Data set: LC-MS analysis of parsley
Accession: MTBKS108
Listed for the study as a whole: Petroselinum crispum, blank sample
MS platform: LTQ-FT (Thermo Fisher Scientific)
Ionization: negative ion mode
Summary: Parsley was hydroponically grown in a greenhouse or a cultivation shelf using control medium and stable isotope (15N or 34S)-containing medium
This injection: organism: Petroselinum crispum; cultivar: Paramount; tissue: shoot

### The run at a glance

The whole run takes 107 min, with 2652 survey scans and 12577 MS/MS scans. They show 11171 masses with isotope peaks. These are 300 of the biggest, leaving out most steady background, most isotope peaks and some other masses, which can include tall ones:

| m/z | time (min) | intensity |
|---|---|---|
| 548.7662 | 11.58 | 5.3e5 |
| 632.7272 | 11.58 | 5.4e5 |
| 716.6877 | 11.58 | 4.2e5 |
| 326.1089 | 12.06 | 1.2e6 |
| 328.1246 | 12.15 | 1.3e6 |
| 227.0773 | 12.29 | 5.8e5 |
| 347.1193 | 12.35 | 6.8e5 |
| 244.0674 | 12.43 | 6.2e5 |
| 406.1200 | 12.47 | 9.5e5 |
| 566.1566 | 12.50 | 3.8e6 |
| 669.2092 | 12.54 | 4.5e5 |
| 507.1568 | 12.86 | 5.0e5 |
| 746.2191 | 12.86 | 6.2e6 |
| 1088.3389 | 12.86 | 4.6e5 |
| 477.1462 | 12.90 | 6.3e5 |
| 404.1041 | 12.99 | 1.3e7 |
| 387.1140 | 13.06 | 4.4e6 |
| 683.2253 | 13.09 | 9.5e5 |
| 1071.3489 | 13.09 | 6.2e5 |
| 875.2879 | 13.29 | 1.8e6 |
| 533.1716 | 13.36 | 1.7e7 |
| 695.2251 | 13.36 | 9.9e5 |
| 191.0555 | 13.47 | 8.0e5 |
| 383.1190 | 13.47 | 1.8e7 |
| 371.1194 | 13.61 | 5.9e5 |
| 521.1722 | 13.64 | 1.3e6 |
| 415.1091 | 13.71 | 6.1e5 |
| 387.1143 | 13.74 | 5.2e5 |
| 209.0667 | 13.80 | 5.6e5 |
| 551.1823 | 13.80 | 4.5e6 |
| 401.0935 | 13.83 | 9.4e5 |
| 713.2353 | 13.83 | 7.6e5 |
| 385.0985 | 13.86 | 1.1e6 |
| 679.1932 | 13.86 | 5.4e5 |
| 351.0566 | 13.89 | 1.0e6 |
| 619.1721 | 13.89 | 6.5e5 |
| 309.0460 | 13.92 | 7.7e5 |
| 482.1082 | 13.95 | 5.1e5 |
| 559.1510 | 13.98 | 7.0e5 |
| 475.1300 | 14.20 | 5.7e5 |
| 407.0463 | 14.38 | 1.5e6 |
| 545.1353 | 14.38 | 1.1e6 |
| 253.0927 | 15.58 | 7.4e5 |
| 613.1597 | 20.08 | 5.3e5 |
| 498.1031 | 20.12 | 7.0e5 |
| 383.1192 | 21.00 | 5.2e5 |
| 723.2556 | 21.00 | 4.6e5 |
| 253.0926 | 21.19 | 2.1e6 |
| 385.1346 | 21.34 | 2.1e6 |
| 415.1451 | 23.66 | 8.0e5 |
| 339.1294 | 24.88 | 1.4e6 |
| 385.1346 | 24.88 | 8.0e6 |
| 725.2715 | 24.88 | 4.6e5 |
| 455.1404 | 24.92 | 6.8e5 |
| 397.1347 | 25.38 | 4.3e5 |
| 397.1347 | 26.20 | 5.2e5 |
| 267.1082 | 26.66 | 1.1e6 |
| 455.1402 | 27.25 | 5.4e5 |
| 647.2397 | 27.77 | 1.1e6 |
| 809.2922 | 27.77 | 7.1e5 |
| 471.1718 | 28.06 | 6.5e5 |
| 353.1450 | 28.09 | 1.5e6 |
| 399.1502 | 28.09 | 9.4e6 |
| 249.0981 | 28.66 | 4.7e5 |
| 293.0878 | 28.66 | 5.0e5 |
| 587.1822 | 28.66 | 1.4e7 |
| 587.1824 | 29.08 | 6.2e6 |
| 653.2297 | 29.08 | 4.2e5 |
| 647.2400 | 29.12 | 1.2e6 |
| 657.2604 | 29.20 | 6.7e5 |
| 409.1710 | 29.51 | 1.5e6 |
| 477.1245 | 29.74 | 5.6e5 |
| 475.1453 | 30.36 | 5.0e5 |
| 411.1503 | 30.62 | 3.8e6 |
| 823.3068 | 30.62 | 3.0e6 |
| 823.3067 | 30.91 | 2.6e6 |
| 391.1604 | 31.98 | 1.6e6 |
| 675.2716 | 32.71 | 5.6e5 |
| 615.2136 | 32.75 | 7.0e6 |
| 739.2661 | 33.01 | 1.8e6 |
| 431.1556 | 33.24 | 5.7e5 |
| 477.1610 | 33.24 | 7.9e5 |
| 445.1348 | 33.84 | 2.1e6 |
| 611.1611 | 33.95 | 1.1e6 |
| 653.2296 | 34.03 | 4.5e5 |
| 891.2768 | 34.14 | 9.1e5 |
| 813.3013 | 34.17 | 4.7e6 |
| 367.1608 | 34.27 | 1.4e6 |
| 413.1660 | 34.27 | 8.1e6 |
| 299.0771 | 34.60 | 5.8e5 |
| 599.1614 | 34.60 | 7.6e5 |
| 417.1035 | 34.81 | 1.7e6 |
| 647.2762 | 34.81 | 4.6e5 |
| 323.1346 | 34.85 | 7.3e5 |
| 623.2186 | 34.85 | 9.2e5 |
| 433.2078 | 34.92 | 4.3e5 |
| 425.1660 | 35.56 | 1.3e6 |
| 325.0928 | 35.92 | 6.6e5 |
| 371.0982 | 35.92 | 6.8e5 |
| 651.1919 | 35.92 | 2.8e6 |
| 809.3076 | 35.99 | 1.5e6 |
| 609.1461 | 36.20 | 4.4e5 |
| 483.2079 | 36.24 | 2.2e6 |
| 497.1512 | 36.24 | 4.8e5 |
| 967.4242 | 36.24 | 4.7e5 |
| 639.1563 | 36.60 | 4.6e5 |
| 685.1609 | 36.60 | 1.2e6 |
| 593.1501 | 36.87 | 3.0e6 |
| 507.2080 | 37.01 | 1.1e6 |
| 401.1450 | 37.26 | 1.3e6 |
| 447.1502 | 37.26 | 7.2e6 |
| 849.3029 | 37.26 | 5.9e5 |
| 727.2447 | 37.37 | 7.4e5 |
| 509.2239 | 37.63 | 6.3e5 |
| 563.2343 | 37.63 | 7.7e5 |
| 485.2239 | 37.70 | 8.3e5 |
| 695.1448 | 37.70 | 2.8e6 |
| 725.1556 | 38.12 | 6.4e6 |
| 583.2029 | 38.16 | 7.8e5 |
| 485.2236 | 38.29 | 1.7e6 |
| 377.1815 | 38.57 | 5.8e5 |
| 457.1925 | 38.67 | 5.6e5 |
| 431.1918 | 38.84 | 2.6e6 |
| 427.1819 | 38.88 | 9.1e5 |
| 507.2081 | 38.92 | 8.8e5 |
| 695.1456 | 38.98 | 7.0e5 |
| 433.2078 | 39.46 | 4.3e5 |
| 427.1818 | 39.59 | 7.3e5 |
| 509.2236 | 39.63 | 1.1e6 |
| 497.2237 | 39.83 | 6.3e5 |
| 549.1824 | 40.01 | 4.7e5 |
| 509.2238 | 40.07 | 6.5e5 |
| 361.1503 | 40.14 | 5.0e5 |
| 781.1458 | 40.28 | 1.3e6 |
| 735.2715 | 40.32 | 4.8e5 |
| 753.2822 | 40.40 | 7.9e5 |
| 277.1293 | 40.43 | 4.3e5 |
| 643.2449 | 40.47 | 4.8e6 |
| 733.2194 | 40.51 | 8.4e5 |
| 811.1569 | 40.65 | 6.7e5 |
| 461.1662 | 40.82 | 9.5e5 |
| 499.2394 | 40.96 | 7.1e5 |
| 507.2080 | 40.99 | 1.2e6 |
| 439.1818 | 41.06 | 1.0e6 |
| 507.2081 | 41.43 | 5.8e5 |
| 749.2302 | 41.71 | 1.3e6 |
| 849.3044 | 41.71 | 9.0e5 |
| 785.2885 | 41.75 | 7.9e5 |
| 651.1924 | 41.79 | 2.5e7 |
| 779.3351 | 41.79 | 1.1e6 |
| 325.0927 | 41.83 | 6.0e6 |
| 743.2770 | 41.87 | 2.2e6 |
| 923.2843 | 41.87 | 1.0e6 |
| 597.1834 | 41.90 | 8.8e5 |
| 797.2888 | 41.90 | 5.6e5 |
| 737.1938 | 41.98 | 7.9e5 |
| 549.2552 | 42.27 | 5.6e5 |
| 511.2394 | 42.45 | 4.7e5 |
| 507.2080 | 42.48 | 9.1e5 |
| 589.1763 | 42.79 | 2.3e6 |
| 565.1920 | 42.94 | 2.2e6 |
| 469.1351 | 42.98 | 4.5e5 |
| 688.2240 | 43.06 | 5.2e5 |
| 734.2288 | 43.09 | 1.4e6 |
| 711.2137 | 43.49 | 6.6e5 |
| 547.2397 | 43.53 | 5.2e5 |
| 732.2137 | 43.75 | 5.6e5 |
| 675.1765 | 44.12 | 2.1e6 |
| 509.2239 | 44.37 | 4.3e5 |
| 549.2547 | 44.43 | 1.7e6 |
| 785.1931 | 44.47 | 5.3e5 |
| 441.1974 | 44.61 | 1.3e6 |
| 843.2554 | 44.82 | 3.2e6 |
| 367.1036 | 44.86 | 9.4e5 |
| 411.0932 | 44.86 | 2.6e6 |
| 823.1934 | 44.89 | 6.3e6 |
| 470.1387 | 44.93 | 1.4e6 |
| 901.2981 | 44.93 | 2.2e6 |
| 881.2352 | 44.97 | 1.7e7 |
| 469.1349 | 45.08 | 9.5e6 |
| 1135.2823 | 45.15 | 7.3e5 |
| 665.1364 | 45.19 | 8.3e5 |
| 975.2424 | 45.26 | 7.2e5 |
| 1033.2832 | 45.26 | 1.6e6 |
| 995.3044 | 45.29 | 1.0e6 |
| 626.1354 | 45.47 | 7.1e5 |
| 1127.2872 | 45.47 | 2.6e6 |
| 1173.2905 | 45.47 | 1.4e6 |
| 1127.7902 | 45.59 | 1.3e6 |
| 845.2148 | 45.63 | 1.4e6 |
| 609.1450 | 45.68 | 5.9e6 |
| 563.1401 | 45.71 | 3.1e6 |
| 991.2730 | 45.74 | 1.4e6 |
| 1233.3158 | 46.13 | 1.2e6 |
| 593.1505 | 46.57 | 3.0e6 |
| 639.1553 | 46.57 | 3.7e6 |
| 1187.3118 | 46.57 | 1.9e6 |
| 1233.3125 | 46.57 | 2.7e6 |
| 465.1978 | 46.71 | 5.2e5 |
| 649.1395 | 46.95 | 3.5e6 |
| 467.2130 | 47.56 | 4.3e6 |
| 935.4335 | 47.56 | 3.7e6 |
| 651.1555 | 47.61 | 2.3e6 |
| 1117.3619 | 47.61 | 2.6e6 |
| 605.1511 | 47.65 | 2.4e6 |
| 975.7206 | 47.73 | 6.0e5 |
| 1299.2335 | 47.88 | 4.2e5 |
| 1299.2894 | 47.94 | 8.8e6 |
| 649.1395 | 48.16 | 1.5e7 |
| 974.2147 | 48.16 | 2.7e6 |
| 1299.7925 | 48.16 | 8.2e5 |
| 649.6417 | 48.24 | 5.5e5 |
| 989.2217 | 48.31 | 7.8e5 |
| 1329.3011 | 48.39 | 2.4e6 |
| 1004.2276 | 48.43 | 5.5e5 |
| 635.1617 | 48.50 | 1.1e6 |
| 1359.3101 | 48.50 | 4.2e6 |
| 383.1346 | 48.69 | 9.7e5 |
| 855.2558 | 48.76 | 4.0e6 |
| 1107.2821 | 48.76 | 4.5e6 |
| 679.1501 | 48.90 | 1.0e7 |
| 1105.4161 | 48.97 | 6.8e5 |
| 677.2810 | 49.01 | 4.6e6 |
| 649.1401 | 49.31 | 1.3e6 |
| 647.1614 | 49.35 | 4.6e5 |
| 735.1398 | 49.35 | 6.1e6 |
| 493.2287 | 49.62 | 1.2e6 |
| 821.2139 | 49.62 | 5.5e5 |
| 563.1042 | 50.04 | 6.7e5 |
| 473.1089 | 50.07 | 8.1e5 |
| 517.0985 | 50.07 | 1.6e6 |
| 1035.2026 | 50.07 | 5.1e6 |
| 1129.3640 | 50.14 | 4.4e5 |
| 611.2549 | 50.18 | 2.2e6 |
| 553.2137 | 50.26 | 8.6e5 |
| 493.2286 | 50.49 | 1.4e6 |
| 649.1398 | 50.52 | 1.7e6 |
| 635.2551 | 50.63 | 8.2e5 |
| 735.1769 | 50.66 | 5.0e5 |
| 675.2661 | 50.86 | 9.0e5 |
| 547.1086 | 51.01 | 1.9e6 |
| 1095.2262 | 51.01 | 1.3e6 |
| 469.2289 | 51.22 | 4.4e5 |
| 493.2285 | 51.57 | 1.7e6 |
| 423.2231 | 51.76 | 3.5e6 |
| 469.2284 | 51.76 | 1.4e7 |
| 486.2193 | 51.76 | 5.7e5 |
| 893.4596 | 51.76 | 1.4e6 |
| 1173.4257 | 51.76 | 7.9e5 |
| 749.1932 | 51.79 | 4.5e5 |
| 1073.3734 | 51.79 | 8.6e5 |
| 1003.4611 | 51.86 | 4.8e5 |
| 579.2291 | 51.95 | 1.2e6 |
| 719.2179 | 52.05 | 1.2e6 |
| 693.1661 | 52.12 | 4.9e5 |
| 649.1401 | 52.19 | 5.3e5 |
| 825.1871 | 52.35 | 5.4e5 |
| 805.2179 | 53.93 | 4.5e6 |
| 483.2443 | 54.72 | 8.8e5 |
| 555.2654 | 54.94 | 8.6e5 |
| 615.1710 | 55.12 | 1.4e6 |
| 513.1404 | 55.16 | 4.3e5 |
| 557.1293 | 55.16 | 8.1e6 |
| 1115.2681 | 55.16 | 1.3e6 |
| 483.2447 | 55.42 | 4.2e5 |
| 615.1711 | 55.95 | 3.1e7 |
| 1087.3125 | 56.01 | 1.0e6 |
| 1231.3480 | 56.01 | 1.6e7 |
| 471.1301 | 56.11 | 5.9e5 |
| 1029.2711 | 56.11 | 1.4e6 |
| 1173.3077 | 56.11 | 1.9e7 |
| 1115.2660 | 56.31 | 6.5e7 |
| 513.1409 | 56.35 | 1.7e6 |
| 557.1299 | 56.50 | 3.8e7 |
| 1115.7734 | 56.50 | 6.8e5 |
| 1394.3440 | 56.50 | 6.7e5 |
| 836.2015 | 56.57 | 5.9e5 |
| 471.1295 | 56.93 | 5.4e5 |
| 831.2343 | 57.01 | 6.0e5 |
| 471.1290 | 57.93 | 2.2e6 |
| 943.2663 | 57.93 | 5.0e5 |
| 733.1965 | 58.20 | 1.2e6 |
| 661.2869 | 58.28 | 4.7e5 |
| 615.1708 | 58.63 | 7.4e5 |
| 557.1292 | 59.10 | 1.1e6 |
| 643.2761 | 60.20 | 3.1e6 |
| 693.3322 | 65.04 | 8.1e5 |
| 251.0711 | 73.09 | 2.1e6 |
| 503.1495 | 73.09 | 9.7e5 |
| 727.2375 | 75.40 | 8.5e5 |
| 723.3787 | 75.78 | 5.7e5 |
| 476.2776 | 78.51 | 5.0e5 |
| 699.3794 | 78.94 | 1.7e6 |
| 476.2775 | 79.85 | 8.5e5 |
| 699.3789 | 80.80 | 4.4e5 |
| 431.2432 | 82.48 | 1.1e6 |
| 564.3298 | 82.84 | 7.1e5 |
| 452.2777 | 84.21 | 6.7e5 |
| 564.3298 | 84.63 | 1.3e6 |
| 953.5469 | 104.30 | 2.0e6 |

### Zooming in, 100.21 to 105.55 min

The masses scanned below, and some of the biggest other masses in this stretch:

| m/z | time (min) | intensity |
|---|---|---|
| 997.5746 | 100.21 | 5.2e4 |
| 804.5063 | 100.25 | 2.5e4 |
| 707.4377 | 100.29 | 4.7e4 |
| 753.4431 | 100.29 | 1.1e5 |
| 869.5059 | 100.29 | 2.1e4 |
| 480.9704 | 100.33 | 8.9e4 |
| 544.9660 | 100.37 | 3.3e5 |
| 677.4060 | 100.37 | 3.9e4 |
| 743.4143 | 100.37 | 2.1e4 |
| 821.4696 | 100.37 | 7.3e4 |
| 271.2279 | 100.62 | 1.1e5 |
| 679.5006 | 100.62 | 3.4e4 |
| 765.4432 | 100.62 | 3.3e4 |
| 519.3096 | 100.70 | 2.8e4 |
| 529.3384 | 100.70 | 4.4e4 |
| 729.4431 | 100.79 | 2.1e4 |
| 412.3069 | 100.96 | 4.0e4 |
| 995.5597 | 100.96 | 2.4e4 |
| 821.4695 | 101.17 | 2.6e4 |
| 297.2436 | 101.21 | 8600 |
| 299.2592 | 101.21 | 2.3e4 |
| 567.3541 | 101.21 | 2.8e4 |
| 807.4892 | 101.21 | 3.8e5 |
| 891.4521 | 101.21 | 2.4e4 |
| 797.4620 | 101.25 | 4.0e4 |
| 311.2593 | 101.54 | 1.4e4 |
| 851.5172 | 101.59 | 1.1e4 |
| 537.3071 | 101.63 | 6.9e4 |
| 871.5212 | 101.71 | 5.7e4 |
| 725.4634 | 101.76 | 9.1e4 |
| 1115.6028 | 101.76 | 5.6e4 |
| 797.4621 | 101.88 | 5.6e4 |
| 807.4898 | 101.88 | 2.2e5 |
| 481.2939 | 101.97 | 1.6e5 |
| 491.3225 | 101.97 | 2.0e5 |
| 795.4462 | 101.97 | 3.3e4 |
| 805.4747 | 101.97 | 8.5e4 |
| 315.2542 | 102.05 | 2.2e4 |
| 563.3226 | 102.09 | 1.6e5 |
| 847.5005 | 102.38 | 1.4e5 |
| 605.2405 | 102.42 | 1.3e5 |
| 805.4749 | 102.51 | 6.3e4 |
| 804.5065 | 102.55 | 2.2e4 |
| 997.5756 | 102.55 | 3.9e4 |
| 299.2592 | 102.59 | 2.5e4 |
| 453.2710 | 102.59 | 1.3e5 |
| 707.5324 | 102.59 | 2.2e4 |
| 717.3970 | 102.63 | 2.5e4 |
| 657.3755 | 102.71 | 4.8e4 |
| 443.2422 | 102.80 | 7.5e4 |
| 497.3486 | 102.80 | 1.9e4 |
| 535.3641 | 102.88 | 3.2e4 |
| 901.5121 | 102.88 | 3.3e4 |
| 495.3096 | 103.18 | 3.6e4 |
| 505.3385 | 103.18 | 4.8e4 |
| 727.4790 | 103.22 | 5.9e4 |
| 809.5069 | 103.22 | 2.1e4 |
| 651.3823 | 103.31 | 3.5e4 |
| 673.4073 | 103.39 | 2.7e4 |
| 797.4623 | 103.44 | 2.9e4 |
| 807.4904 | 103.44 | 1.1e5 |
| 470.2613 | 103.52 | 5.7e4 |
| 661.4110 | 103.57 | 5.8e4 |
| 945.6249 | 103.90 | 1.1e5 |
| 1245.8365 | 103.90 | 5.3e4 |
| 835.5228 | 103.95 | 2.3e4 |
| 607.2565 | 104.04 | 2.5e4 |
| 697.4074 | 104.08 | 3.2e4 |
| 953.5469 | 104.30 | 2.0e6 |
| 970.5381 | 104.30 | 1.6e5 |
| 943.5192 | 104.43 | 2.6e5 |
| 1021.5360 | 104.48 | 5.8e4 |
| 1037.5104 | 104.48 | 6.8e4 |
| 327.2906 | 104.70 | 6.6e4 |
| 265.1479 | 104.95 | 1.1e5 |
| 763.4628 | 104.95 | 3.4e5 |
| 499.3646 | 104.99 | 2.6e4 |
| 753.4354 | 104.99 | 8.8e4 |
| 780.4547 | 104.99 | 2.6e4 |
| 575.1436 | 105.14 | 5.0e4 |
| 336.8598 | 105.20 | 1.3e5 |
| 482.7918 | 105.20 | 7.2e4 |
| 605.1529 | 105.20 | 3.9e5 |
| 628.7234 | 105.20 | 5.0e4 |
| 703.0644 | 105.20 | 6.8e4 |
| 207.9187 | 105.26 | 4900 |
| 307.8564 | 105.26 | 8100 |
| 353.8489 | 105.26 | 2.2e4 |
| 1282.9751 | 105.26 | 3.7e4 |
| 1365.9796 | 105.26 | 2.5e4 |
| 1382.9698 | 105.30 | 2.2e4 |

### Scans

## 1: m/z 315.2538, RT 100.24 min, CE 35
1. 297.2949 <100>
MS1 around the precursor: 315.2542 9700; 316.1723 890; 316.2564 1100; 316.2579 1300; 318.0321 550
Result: Best ion formula, uncertain: C18H35O4-. Some main peaks are unassigned, so the spectrum may be mixed.

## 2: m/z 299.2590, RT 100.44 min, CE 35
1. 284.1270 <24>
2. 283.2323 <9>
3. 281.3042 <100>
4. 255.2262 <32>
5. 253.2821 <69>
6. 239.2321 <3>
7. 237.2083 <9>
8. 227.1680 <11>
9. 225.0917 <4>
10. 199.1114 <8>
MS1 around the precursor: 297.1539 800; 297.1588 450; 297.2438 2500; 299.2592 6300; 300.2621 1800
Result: Best ion formula, uncertain: C18H35O3-. Some main peaks are unassigned, so the spectrum may be mixed.

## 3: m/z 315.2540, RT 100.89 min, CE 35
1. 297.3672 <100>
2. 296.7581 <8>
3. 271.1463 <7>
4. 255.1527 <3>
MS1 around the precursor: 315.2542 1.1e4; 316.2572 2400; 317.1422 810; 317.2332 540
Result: Best ion formula, uncertain: C18H35O4-. Some main peaks are unassigned, so the spectrum may be mixed.

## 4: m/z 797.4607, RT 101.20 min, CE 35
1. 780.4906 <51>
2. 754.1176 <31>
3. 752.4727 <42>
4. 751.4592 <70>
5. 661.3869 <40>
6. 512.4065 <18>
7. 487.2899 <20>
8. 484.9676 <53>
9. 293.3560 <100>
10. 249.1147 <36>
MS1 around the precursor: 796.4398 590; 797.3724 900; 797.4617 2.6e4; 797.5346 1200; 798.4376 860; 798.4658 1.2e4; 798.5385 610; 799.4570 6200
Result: Best ion formula, uncertain: C42H70O12P-. Some main peaks are unassigned, so the spectrum may be mixed.

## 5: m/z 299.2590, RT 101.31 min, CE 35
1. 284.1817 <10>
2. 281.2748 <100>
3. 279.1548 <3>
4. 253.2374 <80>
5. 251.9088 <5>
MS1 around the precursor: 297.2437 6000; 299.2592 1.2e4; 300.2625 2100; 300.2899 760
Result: The ion is C18H35O3-. Some main peaks are unassigned, so the spectrum may be mixed.

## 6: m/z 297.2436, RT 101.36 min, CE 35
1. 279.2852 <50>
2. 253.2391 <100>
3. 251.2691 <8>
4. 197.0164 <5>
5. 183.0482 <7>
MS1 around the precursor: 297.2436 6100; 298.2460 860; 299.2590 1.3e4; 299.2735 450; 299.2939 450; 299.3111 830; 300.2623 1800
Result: Best ion formula, uncertain: C18H33O3-. Some main peaks are unassigned, so the spectrum may be mixed.

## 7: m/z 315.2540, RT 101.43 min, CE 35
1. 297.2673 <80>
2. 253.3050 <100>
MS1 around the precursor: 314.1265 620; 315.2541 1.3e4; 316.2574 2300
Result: Best ion formula, uncertain: C18H35O4-. Some main peaks are unassigned, so the spectrum may be mixed.

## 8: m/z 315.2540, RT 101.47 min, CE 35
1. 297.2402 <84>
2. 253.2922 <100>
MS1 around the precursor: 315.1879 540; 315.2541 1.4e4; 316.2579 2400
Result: Best ion formula, uncertain: C18H35O4-. Some main peaks are unassigned, so the spectrum may be mixed.

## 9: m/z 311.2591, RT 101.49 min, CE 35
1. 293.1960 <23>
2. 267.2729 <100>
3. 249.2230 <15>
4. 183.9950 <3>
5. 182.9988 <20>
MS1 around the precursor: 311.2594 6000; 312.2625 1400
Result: Best ion formula, uncertain: C19H35O3-.

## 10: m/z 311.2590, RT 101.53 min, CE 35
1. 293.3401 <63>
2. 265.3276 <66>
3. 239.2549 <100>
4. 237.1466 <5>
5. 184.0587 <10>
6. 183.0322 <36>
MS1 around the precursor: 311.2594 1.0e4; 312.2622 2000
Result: Best ion formula, uncertain: C19H35O3-. This scan alone may not settle the call. Some main peaks are unassigned, so the spectrum may be mixed.

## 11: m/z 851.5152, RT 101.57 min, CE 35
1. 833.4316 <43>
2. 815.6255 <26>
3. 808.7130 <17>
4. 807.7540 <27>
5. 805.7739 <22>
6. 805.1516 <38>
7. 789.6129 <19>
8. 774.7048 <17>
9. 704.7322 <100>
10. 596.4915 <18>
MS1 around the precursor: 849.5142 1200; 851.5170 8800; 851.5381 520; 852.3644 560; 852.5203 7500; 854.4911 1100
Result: Best ion formula, uncertain: C46H75O14-. Some main peaks are unassigned, so the spectrum may be mixed.

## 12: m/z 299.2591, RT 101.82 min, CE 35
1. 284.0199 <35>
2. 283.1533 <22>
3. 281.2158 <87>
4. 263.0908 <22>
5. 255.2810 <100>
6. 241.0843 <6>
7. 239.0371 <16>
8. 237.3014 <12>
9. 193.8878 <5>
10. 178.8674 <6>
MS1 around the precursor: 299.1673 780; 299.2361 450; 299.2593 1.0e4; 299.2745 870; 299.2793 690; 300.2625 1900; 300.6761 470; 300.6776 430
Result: Best ion formula, uncertain: C18H35O3-. Some main peaks are unassigned, so the spectrum may be mixed.

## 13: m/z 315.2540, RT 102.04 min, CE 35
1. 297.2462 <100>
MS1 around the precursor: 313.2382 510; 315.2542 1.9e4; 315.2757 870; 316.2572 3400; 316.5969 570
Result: Likely formula C18H36O4 ([M-H]-, ion C18H35O4-).

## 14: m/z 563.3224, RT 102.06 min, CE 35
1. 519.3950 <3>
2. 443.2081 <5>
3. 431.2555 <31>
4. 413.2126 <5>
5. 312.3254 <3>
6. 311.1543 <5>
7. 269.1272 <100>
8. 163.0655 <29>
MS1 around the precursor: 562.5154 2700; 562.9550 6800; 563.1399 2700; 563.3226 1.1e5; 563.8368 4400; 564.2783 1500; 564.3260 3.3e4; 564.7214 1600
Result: Formula candidates: C26H52N4O3PS2-, score 0.36.

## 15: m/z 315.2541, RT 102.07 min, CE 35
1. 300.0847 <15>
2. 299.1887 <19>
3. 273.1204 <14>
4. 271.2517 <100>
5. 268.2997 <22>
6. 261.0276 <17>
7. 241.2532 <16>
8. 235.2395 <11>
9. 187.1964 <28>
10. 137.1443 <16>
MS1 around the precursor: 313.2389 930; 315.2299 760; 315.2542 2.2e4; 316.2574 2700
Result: Best ion formula, uncertain: C18H35O4-. Some main peaks are unassigned, so the spectrum may be mixed.

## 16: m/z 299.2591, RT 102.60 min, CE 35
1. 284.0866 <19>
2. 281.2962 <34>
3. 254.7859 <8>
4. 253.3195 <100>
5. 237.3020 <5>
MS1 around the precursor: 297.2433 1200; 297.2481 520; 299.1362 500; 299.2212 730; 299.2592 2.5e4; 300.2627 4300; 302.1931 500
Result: Best ion formula, uncertain: C18H35O3-. Some main peaks are unassigned, so the spectrum may be mixed.

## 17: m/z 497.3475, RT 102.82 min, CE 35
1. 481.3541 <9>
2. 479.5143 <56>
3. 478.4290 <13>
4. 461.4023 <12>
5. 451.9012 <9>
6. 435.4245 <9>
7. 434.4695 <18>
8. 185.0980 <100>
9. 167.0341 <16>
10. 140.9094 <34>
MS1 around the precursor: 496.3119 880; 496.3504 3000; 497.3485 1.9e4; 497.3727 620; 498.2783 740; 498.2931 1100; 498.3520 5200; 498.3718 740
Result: Best ion formula, uncertain: C28H49O7-. Some main peaks are unassigned, so the spectrum may be mixed.

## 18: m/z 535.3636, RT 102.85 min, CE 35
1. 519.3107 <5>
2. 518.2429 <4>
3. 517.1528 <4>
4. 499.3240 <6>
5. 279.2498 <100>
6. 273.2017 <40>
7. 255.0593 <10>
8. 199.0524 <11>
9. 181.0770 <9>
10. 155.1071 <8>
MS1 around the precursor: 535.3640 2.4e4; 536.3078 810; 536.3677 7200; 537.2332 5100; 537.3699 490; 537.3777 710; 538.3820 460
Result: Best ion formula, uncertain: C31H51O7-. This scan alone may not settle the call. Some main peaks are unassigned, so the spectrum may be mixed.

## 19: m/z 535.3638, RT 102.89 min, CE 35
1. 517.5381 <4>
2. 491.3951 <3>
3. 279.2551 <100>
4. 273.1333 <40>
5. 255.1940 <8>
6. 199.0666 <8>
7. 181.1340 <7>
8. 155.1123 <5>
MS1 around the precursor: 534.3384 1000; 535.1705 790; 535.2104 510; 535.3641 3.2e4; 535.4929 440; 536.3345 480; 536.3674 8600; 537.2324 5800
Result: Best ion formula, uncertain: C31H51O7-. This scan alone may not settle the call. Some main peaks are unassigned, so the spectrum may be mixed.

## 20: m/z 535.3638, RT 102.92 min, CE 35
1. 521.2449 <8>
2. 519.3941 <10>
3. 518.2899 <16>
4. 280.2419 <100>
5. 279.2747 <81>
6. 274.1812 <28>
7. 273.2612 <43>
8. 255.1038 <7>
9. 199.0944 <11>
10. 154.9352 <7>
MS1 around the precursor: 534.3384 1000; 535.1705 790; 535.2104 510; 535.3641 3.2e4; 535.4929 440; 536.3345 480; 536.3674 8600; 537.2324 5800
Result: Best ion formula, uncertain: C31H51O7-.

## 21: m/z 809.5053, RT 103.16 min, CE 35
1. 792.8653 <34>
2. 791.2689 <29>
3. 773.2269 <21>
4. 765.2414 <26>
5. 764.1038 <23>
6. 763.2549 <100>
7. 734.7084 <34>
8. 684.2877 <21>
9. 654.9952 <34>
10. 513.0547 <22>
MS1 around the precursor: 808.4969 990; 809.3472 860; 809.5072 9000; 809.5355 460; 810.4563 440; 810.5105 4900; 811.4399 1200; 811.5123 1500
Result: Best ion formula, uncertain: C44H73O13-. Some main peaks are unassigned, so the spectrum may be mixed.

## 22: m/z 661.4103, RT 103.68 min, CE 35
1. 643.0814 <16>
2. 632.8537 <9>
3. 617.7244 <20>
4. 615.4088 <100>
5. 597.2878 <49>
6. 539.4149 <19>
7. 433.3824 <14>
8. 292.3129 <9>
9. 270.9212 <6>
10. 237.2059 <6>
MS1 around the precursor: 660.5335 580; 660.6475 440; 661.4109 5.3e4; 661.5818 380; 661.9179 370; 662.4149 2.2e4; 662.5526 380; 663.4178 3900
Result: Best ion formula, uncertain: C41H57O7-.

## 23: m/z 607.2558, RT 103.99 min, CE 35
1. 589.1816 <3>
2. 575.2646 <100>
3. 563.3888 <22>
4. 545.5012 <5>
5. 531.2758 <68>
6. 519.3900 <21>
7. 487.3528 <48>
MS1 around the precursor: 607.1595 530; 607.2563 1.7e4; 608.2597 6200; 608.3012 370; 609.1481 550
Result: Best ion formula, uncertain: C35H35N4O6-.

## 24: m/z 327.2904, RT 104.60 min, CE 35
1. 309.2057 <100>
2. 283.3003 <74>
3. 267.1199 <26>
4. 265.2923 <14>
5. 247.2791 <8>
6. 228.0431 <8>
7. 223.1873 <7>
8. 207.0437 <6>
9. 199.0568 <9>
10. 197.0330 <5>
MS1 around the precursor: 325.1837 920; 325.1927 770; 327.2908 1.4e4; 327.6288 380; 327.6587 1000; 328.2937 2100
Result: Best ion formula, uncertain: C20H39O3-. Some main peaks are unassigned, so the spectrum may be mixed.

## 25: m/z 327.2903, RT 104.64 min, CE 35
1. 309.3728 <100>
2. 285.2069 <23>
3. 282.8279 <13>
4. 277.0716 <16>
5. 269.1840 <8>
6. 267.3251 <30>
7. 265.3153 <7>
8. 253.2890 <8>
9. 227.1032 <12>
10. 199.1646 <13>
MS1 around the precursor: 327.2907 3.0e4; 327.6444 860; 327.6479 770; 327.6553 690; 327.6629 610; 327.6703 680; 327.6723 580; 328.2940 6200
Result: Best ion formula, uncertain: C20H39O3-. Some main peaks are unassigned, so the spectrum may be mixed.

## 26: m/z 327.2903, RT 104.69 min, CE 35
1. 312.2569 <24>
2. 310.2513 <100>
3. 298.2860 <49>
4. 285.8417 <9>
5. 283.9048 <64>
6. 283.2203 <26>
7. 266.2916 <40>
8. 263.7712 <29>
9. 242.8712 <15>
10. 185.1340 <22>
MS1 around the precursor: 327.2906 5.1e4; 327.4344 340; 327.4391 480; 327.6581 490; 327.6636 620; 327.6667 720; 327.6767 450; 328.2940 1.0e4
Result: The ion is C20H39O3-. Some main peaks are unassigned, so the spectrum may be mixed.

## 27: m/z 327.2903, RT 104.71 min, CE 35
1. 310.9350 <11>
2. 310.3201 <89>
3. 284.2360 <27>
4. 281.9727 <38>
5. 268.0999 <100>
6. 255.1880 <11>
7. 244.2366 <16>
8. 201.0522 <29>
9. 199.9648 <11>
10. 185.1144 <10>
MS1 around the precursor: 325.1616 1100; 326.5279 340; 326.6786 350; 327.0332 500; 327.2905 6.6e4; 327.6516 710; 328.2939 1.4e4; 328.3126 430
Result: Best ion formula, uncertain: C20H39O3-. Some main peaks are unassigned, so the spectrum may be mixed.

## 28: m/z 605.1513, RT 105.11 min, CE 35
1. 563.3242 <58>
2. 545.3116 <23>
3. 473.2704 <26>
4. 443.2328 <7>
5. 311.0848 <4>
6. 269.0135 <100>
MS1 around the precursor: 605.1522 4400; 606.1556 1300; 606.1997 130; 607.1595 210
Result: Best ion formula, uncertain: C28H29O15-. This scan alone may not settle the call. Some main peaks are unassigned, so the spectrum may be mixed.

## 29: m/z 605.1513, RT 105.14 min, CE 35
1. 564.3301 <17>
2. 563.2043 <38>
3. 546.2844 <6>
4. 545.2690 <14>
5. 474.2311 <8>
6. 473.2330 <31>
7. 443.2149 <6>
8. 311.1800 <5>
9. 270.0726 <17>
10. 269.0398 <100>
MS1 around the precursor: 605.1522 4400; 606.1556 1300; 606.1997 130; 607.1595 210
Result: Best ion formula, uncertain: C28H29O15-. This scan alone may not settle the call.

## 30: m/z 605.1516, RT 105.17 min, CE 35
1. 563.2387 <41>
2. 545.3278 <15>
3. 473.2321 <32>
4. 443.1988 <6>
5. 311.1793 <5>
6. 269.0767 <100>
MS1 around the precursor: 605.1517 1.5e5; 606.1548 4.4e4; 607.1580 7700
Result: Best ion formula, uncertain: C28H29O15-. Some main peaks are unassigned, so the spectrum may be mixed.

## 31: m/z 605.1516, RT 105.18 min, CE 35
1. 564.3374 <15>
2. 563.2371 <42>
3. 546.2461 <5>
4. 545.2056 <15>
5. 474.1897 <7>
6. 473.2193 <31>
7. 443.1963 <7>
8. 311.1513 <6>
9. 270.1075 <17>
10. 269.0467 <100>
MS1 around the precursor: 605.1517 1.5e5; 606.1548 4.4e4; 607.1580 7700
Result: Best ion formula, uncertain: C28H29O15-. This scan alone may not settle the call.

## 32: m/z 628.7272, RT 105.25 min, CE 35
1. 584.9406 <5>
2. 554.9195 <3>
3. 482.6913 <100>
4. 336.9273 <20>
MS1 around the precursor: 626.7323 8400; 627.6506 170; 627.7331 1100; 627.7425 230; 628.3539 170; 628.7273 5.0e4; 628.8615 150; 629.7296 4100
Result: Likely inorganic or metal-containing ion.

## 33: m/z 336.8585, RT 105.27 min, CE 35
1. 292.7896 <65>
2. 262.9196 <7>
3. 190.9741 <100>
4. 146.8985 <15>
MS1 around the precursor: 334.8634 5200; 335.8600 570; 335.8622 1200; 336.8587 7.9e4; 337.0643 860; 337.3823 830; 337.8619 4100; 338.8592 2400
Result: Likely inorganic or metal-containing ion. This scan alone may not settle the call.

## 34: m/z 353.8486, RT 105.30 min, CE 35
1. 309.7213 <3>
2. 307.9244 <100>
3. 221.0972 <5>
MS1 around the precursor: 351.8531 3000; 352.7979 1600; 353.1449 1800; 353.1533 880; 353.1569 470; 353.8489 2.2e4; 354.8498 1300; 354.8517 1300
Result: Likely inorganic or metal-containing ion.

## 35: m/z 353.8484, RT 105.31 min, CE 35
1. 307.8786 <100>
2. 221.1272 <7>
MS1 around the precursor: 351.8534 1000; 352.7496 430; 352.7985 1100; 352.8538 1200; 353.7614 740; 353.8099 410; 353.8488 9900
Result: Likely inorganic or metal-containing ion.

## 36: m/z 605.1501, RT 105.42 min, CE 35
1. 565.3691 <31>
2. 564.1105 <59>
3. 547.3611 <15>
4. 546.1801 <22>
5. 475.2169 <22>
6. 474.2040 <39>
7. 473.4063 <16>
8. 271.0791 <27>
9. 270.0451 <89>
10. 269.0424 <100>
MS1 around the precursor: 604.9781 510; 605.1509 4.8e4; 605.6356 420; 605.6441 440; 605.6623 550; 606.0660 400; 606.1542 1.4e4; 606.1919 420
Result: Best ion formula, uncertain: C28H29O15-. This scan alone may not settle the call. Some main peaks are unassigned, so the spectrum may be mixed.

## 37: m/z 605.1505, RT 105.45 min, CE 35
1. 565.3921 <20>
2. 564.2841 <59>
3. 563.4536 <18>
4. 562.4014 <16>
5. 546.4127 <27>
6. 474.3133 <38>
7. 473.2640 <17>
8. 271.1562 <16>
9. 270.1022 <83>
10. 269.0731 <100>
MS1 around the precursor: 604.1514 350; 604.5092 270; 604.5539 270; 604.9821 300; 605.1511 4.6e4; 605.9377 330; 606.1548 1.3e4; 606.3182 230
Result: Best ion formula, uncertain: C28H29O15-. Some main peaks are unassigned, so the spectrum may be mixed.

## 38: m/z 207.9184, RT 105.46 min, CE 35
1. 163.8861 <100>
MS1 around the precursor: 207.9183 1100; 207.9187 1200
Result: Likely inorganic or metal-containing ion.

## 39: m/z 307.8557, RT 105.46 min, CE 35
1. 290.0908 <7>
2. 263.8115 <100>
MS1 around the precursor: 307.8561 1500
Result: Likely inorganic or metal-containing ion.

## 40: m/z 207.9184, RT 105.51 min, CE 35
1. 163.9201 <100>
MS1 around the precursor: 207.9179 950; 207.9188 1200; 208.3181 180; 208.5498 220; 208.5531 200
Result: Likely inorganic or metal-containing ion. The spectrum may be mixed.

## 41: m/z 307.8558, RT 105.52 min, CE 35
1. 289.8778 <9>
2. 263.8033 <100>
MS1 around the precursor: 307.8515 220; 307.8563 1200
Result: Best ion formula, uncertain: C7H4Br2NO3-. This scan alone may not settle the call. Some main peaks are unassigned, so the spectrum may be mixed.

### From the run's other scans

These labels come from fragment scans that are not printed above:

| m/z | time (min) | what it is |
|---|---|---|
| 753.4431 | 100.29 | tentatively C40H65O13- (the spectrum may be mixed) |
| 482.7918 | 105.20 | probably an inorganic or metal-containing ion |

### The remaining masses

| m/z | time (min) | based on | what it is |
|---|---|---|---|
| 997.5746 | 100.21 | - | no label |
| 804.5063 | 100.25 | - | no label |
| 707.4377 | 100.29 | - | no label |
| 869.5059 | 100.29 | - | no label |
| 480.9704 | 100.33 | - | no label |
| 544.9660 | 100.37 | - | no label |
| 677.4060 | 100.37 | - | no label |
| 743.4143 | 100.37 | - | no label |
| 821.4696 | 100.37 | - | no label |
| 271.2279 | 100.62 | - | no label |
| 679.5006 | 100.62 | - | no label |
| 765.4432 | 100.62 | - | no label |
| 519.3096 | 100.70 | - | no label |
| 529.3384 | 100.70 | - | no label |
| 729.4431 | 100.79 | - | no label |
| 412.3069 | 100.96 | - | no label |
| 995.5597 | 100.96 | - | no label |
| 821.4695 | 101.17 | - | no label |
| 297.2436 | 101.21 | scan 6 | tentatively C18H33O3- (the spectrum may be mixed) |
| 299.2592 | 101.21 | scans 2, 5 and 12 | tentatively C18H35O3- (the spectrum may be mixed) |
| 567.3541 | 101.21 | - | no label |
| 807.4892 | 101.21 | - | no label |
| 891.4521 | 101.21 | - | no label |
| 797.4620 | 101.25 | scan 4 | tentatively C42H70O12P- (the spectrum may be mixed) |
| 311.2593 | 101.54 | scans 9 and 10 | tentatively C19H35O3- |
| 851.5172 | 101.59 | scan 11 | tentatively C46H75O14- (the spectrum may be mixed) |
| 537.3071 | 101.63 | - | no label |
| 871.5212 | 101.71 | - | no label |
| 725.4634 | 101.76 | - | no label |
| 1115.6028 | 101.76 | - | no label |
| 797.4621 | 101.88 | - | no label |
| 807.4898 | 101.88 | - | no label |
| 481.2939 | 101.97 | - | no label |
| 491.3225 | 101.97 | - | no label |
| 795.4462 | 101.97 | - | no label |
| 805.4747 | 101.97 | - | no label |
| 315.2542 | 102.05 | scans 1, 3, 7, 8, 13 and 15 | probably C18H36O4 [M-H]- |
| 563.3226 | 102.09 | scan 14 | no label |
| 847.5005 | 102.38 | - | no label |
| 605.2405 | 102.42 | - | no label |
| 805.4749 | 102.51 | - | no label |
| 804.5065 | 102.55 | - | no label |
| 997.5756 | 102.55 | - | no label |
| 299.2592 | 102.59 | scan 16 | tentatively C18H35O3- (the spectrum may be mixed) |
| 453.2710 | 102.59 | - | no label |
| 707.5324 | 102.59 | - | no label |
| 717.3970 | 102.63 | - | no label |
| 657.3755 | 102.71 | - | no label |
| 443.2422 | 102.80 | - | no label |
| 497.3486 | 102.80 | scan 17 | tentatively C28H49O7- (the spectrum may be mixed) |
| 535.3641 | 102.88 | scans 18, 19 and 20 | tentatively C31H51O7- (the spectrum may be mixed) |
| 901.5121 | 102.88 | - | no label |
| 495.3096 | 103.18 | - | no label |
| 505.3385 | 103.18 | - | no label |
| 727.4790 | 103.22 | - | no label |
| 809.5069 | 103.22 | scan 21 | tentatively C44H73O13- (the spectrum may be mixed) |
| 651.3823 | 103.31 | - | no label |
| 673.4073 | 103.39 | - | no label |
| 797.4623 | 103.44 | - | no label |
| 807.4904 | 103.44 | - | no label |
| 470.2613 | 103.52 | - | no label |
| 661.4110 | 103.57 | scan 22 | tentatively C41H57O7- |
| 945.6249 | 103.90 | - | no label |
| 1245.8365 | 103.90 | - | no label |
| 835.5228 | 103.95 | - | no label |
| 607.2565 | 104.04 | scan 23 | tentatively C35H35N4O6- |
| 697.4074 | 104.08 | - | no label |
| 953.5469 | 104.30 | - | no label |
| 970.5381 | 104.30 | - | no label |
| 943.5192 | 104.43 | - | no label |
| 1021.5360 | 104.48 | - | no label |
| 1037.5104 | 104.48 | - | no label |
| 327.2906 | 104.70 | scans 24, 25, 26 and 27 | tentatively C20H39O3- (the spectrum may be mixed) |
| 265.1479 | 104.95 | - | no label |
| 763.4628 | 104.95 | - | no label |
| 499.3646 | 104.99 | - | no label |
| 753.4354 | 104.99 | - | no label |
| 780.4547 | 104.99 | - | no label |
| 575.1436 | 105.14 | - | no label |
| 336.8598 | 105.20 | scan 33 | probably an inorganic or metal-containing ion |
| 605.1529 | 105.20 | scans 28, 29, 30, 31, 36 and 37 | tentatively C28H29O15- (the spectrum may be mixed) |
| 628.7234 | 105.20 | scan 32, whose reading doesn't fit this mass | no label |
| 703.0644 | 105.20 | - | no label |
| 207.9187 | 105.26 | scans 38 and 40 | probably an inorganic or metal-containing ion |
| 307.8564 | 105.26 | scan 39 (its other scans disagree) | probably an inorganic or metal-containing ion |
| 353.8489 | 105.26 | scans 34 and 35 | probably an inorganic or metal-containing ion |
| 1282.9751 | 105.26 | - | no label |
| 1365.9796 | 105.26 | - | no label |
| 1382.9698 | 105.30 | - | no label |